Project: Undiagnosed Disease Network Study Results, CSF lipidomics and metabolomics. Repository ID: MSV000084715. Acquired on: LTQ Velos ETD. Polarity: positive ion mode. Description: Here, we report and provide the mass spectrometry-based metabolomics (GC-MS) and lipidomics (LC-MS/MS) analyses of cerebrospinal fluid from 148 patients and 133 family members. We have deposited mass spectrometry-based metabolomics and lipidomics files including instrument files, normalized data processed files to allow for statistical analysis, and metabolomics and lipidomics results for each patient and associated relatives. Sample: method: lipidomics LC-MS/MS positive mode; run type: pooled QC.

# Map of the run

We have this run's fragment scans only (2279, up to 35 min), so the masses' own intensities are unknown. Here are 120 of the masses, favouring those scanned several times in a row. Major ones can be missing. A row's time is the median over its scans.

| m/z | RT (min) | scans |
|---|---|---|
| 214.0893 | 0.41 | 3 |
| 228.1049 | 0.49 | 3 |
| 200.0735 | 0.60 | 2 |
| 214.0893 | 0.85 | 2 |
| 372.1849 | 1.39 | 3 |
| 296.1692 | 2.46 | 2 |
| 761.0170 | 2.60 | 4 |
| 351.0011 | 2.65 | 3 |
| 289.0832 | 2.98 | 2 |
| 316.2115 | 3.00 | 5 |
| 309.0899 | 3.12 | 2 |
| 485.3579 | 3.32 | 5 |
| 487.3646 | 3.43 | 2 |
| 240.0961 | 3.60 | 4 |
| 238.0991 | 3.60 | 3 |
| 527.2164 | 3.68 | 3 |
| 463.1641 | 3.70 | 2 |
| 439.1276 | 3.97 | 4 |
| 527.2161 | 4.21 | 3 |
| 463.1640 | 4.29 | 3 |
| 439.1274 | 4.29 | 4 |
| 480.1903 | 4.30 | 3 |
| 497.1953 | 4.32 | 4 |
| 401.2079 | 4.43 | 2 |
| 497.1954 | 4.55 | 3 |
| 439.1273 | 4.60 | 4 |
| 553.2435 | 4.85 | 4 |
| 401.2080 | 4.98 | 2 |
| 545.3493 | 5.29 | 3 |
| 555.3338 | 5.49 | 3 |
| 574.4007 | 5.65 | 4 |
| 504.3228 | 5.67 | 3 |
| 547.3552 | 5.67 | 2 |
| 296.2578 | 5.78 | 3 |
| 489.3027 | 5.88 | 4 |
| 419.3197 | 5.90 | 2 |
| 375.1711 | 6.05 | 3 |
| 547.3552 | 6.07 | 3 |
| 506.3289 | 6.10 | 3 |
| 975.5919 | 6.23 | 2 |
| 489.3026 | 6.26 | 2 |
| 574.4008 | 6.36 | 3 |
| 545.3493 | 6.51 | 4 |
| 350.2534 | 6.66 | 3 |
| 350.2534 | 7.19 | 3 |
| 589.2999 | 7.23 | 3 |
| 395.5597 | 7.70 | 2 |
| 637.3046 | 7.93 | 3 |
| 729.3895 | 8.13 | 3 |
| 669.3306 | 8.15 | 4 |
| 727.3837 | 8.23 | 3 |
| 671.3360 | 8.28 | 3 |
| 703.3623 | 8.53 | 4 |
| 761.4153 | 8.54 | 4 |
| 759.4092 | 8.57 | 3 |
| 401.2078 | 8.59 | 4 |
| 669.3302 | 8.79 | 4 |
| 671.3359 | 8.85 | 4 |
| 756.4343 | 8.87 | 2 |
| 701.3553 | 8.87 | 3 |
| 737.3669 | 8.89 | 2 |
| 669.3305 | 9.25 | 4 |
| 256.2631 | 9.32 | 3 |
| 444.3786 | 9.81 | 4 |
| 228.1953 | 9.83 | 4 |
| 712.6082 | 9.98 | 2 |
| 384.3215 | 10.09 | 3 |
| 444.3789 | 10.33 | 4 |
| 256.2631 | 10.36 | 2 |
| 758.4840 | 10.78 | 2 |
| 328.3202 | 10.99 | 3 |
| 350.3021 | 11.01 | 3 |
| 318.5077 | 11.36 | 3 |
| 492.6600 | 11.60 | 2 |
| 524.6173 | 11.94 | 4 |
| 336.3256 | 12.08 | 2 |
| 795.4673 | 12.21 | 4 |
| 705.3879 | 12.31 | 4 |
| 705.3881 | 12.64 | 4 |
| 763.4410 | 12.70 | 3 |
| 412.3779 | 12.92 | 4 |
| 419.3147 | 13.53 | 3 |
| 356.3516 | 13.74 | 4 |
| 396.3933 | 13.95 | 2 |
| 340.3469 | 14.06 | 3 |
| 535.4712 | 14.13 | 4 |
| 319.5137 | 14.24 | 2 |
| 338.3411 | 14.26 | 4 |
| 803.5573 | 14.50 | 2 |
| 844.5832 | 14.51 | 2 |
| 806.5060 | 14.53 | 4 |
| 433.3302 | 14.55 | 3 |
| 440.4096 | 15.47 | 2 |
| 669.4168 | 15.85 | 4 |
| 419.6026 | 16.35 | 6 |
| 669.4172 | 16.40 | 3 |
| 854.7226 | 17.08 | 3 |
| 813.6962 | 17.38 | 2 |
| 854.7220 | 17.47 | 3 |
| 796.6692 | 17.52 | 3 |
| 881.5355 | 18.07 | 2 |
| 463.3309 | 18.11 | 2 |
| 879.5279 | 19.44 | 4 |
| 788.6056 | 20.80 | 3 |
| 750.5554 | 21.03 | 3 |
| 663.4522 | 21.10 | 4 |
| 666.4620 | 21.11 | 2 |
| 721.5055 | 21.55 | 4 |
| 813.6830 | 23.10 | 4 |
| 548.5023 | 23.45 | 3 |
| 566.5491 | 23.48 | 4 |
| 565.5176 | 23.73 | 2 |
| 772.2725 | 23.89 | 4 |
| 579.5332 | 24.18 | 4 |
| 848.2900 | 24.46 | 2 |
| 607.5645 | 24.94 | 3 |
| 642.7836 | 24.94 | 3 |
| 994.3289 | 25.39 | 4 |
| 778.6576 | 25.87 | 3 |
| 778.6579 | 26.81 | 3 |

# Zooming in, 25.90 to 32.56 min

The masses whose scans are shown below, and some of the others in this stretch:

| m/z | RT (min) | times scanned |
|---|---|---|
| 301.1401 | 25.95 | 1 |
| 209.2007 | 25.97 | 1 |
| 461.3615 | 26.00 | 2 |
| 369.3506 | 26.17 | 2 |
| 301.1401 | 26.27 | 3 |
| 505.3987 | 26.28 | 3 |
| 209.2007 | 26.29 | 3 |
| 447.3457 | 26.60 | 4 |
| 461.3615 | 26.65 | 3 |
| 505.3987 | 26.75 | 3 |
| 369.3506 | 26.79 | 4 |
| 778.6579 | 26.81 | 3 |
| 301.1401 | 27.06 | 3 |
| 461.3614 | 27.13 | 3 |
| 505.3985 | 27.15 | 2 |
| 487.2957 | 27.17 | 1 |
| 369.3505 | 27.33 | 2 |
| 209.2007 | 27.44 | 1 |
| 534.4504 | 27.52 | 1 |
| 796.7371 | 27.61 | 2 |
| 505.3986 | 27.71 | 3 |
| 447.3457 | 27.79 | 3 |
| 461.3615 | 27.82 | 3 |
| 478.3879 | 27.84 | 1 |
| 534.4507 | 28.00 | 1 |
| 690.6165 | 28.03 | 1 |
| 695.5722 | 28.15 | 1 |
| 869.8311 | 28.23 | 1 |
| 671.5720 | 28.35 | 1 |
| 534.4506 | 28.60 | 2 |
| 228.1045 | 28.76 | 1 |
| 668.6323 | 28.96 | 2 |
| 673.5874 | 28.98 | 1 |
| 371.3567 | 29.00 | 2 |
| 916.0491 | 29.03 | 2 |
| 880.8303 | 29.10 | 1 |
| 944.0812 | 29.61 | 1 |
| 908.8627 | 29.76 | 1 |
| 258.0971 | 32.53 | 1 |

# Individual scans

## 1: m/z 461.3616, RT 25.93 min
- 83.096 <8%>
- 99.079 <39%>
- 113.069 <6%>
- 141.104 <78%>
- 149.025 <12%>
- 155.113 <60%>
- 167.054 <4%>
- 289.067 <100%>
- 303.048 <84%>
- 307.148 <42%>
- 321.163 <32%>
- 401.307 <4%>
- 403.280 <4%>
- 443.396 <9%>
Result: Tentative composition C29H49O4+. This scan alone may not settle the call. Some main peaks are unassigned, so the spectrum may be mixed.

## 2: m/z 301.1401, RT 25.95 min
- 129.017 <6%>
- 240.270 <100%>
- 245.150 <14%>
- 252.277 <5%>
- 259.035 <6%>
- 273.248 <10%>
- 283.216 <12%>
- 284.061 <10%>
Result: Ion formula C16H22NaO4+; adduct and structure open. Another ion of the same compound would help confirm this.

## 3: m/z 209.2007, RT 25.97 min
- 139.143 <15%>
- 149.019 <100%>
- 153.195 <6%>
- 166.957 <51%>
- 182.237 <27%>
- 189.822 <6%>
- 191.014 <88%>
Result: Ion formula C13H25N2+; adduct and structure open. This scan alone may not settle the call. Some main peaks are unassigned, so the spectrum may be mixed.

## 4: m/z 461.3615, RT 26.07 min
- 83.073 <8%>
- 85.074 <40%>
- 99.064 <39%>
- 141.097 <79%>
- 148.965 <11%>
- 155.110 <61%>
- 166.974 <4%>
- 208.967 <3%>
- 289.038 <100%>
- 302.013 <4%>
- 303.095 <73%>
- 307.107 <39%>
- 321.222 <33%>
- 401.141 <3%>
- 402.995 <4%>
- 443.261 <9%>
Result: Tentative composition C29H49O4+. This scan alone may not settle the call. Some main peaks are unassigned, so the spectrum may be mixed.

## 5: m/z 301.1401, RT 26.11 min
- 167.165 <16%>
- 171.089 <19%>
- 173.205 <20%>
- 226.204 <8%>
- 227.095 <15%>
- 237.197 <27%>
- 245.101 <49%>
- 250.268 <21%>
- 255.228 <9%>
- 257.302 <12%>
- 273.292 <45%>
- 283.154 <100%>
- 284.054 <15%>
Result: Tentative composition C16H22NaO4+. This scan alone may not settle the call.

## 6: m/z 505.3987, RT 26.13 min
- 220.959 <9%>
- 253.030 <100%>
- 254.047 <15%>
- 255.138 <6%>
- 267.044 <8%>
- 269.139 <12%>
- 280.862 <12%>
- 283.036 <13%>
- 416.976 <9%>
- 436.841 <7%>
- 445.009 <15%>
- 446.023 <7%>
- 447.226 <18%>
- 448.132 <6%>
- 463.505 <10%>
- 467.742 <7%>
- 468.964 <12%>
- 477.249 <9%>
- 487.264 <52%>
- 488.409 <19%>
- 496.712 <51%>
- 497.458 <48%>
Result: Likely siloxane background ion. This scan alone may not settle the call.

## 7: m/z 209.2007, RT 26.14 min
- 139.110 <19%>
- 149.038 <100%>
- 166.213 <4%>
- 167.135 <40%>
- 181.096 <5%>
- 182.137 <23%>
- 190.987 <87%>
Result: Ion formula C13H25N2+; adduct and structure open. This scan alone may not settle the call. Some main peaks are unassigned, so the spectrum may be mixed.

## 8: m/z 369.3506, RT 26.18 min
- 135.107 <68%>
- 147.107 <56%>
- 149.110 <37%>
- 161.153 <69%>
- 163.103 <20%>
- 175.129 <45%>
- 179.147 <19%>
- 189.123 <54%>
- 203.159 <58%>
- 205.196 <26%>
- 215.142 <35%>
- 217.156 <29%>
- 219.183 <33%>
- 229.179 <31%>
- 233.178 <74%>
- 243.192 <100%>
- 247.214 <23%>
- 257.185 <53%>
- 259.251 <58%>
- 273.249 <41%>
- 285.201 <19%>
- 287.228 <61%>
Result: Ion formula C27H45+; adduct and structure open. This scan alone may not settle the call. Some main peaks are unassigned, so the spectrum may be mixed.

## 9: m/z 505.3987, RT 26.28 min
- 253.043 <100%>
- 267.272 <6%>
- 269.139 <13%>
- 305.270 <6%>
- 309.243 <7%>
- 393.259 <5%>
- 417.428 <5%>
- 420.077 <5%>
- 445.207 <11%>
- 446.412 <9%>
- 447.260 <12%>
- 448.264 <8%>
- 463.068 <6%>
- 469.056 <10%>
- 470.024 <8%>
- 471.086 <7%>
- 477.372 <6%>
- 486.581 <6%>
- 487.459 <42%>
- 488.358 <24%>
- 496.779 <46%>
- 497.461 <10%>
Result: Likely siloxane background ion. This scan alone may not settle the call.

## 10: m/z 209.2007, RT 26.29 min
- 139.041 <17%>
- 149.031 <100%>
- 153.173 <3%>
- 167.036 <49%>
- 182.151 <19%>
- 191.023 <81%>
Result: Ion formula C13H25N2+; adduct and structure open. This scan alone may not settle the call. Some main peaks are unassigned, so the spectrum may be mixed.

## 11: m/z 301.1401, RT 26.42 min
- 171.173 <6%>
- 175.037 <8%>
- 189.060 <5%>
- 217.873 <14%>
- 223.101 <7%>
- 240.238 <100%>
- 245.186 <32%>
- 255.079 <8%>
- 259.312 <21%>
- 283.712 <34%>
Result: Tentative composition C16H22NaO4+. This scan alone may not settle the call.

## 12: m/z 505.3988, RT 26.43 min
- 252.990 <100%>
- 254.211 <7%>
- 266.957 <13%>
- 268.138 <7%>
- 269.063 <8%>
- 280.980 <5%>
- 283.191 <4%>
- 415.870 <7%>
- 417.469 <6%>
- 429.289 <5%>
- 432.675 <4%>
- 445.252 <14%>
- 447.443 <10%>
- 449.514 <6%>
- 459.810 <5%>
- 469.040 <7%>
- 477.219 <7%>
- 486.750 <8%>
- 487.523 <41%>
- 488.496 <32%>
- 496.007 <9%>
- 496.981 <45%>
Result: Tentative composition C30H53N2O4+. This scan alone may not settle the call. Some main peaks are unassigned, so the spectrum may be mixed.

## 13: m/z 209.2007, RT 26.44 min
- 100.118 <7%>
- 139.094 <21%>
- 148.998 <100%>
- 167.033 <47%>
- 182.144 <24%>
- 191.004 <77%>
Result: Ion formula C13H25N2+; adduct and structure open. This scan alone may not settle the call. Some main peaks are unassigned, so the spectrum may be mixed.

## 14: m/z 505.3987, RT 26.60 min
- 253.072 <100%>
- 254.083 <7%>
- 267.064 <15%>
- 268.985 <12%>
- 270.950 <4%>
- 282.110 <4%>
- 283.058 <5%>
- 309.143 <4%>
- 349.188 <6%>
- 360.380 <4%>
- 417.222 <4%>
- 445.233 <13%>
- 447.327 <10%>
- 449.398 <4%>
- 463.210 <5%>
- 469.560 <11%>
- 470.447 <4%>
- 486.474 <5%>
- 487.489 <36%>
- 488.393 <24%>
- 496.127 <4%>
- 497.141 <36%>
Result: Tentative composition C30H53N2O4+. This scan alone may not settle the call.

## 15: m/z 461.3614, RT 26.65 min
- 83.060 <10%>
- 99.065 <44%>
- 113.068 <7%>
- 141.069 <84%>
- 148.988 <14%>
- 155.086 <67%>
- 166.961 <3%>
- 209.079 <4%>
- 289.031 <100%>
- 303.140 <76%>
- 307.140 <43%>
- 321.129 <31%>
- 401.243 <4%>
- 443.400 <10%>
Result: Tentative composition C29H49O4+. Another ion of the same compound would help confirm this. Some main peaks are unassigned, so the spectrum may be mixed.

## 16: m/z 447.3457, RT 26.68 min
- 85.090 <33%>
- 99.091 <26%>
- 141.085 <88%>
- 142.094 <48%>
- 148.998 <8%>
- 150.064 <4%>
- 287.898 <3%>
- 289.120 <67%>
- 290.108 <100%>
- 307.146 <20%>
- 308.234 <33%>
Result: Tentative composition C28H47O4+. This scan alone may not settle the call. Some main peaks are unassigned, so the spectrum may be mixed.

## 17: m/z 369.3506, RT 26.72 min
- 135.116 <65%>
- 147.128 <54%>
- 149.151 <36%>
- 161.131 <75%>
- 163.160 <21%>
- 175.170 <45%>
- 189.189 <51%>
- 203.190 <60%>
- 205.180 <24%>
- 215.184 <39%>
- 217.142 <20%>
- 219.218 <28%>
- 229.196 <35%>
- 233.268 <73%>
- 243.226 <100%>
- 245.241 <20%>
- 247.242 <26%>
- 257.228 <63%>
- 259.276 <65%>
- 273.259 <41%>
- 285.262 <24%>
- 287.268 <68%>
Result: Tentative composition C27H45+. This scan alone may not settle the call. Some main peaks are unassigned, so the spectrum may be mixed.

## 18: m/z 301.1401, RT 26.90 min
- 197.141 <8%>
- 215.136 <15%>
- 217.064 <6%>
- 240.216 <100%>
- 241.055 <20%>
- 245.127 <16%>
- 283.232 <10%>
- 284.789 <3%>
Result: Ion formula C16H22NaO4+; adduct and structure open. Another ion of the same compound would help confirm this.

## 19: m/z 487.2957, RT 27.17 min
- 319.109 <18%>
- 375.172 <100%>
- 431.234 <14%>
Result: [M+H]+ of C29H43O4P; best candidate, uncertain: CC(C)(C)c1cc2c(c(C(C)(C)C)c1)OP(=O)(O)Oc1c(cc(C(C)(C)C)cc1C(C)(C)C)C2. Likely class: Organic phosphoric acids and derivatives.
Ranked candidates for C29H43O4P [M+H]+: CC(C)(C)c1cc2c(c(C(C)(C)C)c1)OP(=O)(O)Oc1c(cc(C(C)(C)C)cc1C(C)(C)C)C2 (0.54); CC(C)(C)c1ccc2c(C(C)(C)C)c1Cc1c(C(C)(C)C)ccc(c1C(C)(C)C)OP(=O)(O)O2 (0.04); COP1(=O)Oc2c(cc(C(C)(C)C)cc2C(C)(C)C)-c2cc(C(C)(C)C)cc(C(C)(C)C)c2O1 (0.04); CC(C)(C)c1cc2c(c(C(C)(C)C)c1)Cc1c(cc(C(C)(C)C)cc1C(C)(C)C)OP(=O)(O)O2 (0.04); not listed (0.34)
Fragment ions: 431.234 C25H36O4P+ loss of C4H8; 375.172 C21H28O4P+; 319.109 C17H20O4P+

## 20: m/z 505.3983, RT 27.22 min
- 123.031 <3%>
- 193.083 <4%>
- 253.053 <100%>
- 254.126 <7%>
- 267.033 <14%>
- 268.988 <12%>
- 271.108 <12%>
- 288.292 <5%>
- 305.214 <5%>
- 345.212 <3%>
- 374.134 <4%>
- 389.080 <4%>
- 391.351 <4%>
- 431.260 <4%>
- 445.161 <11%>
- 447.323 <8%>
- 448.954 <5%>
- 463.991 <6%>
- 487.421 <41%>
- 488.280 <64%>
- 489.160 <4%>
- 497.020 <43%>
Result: Tentative composition C30H53N2O4+. This scan alone may not settle the call.

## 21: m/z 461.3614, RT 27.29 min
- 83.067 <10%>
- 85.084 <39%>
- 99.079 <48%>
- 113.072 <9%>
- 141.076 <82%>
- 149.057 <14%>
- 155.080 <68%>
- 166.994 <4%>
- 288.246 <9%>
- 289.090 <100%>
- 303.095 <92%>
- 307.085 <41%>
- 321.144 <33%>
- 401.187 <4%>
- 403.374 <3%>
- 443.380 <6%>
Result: Tentative composition C29H49O4+. This scan alone may not settle the call. Some main peaks are unassigned, so the spectrum may be mixed.

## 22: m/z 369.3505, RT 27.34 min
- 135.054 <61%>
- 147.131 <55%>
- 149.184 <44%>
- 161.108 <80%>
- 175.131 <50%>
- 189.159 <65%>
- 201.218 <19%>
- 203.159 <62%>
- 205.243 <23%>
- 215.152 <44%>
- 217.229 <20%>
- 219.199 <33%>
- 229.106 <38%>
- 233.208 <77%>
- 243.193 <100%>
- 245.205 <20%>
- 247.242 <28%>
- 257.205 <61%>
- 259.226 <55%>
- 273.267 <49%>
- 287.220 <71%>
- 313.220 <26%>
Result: Ion formula C27H45+; adduct and structure open. This scan alone may not settle the call. Some main peaks are unassigned, so the spectrum may be mixed.

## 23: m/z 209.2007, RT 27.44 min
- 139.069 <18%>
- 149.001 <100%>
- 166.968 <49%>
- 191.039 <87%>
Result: Ion formula C13H25N2+; adduct and structure open. This scan alone may not settle the call. Some main peaks are unassigned, so the spectrum may be mixed.

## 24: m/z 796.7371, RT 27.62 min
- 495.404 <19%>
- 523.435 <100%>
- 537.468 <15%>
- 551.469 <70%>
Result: Tentative composition C49H98NO6+. Some main peaks are unassigned, so the spectrum may be mixed.

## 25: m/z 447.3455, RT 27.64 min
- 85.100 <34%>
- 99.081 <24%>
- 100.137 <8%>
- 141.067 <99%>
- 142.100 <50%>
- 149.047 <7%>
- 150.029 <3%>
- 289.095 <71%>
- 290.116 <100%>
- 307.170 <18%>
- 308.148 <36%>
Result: Tentative composition C28H47O4+. This scan alone may not settle the call. Some main peaks are unassigned, so the spectrum may be mixed.

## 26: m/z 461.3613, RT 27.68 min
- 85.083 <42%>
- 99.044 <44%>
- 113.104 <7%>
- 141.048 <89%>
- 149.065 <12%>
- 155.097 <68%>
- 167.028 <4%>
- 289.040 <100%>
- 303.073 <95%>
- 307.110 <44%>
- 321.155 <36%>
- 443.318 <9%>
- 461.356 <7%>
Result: Tentative composition C29H49O4+. This scan alone may not settle the call. Some main peaks are unassigned, so the spectrum may be mixed.

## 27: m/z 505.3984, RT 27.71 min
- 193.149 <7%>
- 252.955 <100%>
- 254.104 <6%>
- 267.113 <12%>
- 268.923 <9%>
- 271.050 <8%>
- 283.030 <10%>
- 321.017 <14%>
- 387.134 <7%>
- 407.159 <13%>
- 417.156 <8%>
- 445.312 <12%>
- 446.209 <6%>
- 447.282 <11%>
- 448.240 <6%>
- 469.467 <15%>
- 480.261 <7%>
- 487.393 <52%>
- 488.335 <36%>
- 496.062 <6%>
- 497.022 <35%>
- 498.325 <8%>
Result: Tentative composition C30H53N2O4+. This scan alone may not settle the call. Some main peaks are unassigned, so the spectrum may be mixed.

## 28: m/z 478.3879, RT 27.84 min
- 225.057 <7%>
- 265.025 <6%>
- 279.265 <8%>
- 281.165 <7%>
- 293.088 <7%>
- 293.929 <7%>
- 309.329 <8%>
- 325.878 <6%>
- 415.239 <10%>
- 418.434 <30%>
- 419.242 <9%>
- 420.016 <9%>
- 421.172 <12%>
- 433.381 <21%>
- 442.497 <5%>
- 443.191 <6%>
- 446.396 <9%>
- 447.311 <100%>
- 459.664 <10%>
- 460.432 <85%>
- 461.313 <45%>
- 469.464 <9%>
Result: Tentative composition C29H52NO4+. This scan alone may not settle the call. Some main peaks are unassigned, so the spectrum may be mixed.

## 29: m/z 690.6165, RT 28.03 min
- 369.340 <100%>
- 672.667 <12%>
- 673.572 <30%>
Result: Tentative composition C47H80NO2+. This scan alone may not settle the call.

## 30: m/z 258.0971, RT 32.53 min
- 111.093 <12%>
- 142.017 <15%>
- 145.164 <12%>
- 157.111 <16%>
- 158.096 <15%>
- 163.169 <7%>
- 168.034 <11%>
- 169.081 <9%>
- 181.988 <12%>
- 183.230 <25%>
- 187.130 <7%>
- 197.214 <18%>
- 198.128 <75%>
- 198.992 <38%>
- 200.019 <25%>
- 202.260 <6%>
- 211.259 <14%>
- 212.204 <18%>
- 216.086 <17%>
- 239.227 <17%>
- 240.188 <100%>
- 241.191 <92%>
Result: Mass differences fit C2H2O to 216.086. By mass alone: 111.093 C6H11N2+.

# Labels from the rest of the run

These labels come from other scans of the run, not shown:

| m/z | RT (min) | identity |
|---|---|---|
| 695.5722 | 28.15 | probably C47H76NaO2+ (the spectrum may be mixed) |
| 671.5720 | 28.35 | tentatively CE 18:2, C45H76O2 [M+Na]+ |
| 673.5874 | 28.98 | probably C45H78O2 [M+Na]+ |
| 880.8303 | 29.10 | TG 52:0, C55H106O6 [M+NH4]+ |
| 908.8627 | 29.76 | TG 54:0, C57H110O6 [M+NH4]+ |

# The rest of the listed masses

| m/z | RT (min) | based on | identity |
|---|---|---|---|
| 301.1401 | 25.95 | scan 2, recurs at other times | probably C16H22NaO4+ (perhaps background, or a peak's tail) |
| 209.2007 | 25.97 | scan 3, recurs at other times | probably C13H25N2+ (the spectrum may be mixed) (perhaps background, or a peak's tail) |
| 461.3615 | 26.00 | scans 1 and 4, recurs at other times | tentatively C29H49O4+ (the spectrum may be mixed) (perhaps background, or a peak's tail) |
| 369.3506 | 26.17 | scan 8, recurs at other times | probably C27H45+ (the spectrum may be mixed) (perhaps background, or a peak's tail) |
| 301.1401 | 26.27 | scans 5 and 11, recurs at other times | tentatively C16H22NaO4+ (perhaps background, or a peak's tail) |
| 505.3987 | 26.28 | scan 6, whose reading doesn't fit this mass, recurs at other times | unassigned (perhaps background, or a peak's tail) |
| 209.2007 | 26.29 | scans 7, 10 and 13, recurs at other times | probably C13H25N2+ (the spectrum may be mixed) (perhaps background, or a peak's tail) |
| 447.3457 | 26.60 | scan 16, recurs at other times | tentatively C28H47O4+ (the spectrum may be mixed) (perhaps background, or a peak's tail) |
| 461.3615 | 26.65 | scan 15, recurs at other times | tentatively C29H49O4+ (the spectrum may be mixed) (perhaps background, or a peak's tail) |
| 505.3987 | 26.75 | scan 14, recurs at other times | tentatively C30H53N2O4+ (perhaps background, or a peak's tail) |
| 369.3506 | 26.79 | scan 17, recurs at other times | tentatively C27H45+ (the spectrum may be mixed) (perhaps background, or a peak's tail) |
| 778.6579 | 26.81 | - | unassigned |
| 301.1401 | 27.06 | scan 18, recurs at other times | probably C16H22NaO4+ (perhaps background, or a peak's tail) |
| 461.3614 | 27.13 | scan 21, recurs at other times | tentatively C29H49O4+ (the spectrum may be mixed) (perhaps background, or a peak's tail) |
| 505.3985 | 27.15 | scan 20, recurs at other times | tentatively C30H53N2O4+ (perhaps background, or a peak's tail) |
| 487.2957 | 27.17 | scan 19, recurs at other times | tentatively CC(C)(C)c1cc2c(c(C(C)(C)C)c1)OP(=O)(O)Oc1c(cc(C(C)(C)C)cc1C(C)(C)C)C2, C29H43O4P [M+H]+, usually a lab contaminant (perhaps background, or a peak's tail) |
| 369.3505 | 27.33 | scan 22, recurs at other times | probably C27H45+ (the spectrum may be mixed) (perhaps background, or a peak's tail) |
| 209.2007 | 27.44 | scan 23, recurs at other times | probably C13H25N2+ (the spectrum may be mixed) (perhaps background, or a peak's tail) |
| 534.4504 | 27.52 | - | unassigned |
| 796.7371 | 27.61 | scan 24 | tentatively C49H98NO6+ (the spectrum may be mixed) |
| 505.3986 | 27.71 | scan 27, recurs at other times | tentatively C30H53N2O4+ (the spectrum may be mixed) (perhaps background, or a peak's tail) |
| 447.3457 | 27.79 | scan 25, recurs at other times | tentatively C28H47O4+ (the spectrum may be mixed) (perhaps background, or a peak's tail) |
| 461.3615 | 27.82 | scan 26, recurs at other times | tentatively C29H49O4+ (the spectrum may be mixed) (perhaps background, or a peak's tail) |
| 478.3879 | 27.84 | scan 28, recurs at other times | tentatively C29H52NO4+ (the spectrum may be mixed) (perhaps background, or a peak's tail) |
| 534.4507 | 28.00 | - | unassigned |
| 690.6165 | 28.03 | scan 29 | tentatively C47H80NO2+ |
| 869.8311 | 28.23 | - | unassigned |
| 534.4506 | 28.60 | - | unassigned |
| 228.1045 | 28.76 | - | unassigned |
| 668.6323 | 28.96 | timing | probably [M+NH4]+ of the molecule that gives 673.5874 (C45H78O2) |
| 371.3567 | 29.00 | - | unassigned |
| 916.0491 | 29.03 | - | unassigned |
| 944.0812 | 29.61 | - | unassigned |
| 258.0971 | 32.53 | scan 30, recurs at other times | unassigned (perhaps background, or a peak's tail) |

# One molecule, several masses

- At 28.98 min, 2 masses probably come from one molecule, C45H78O2: 673.5874 [M+Na]+ and 668.6323 [M+NH4]+.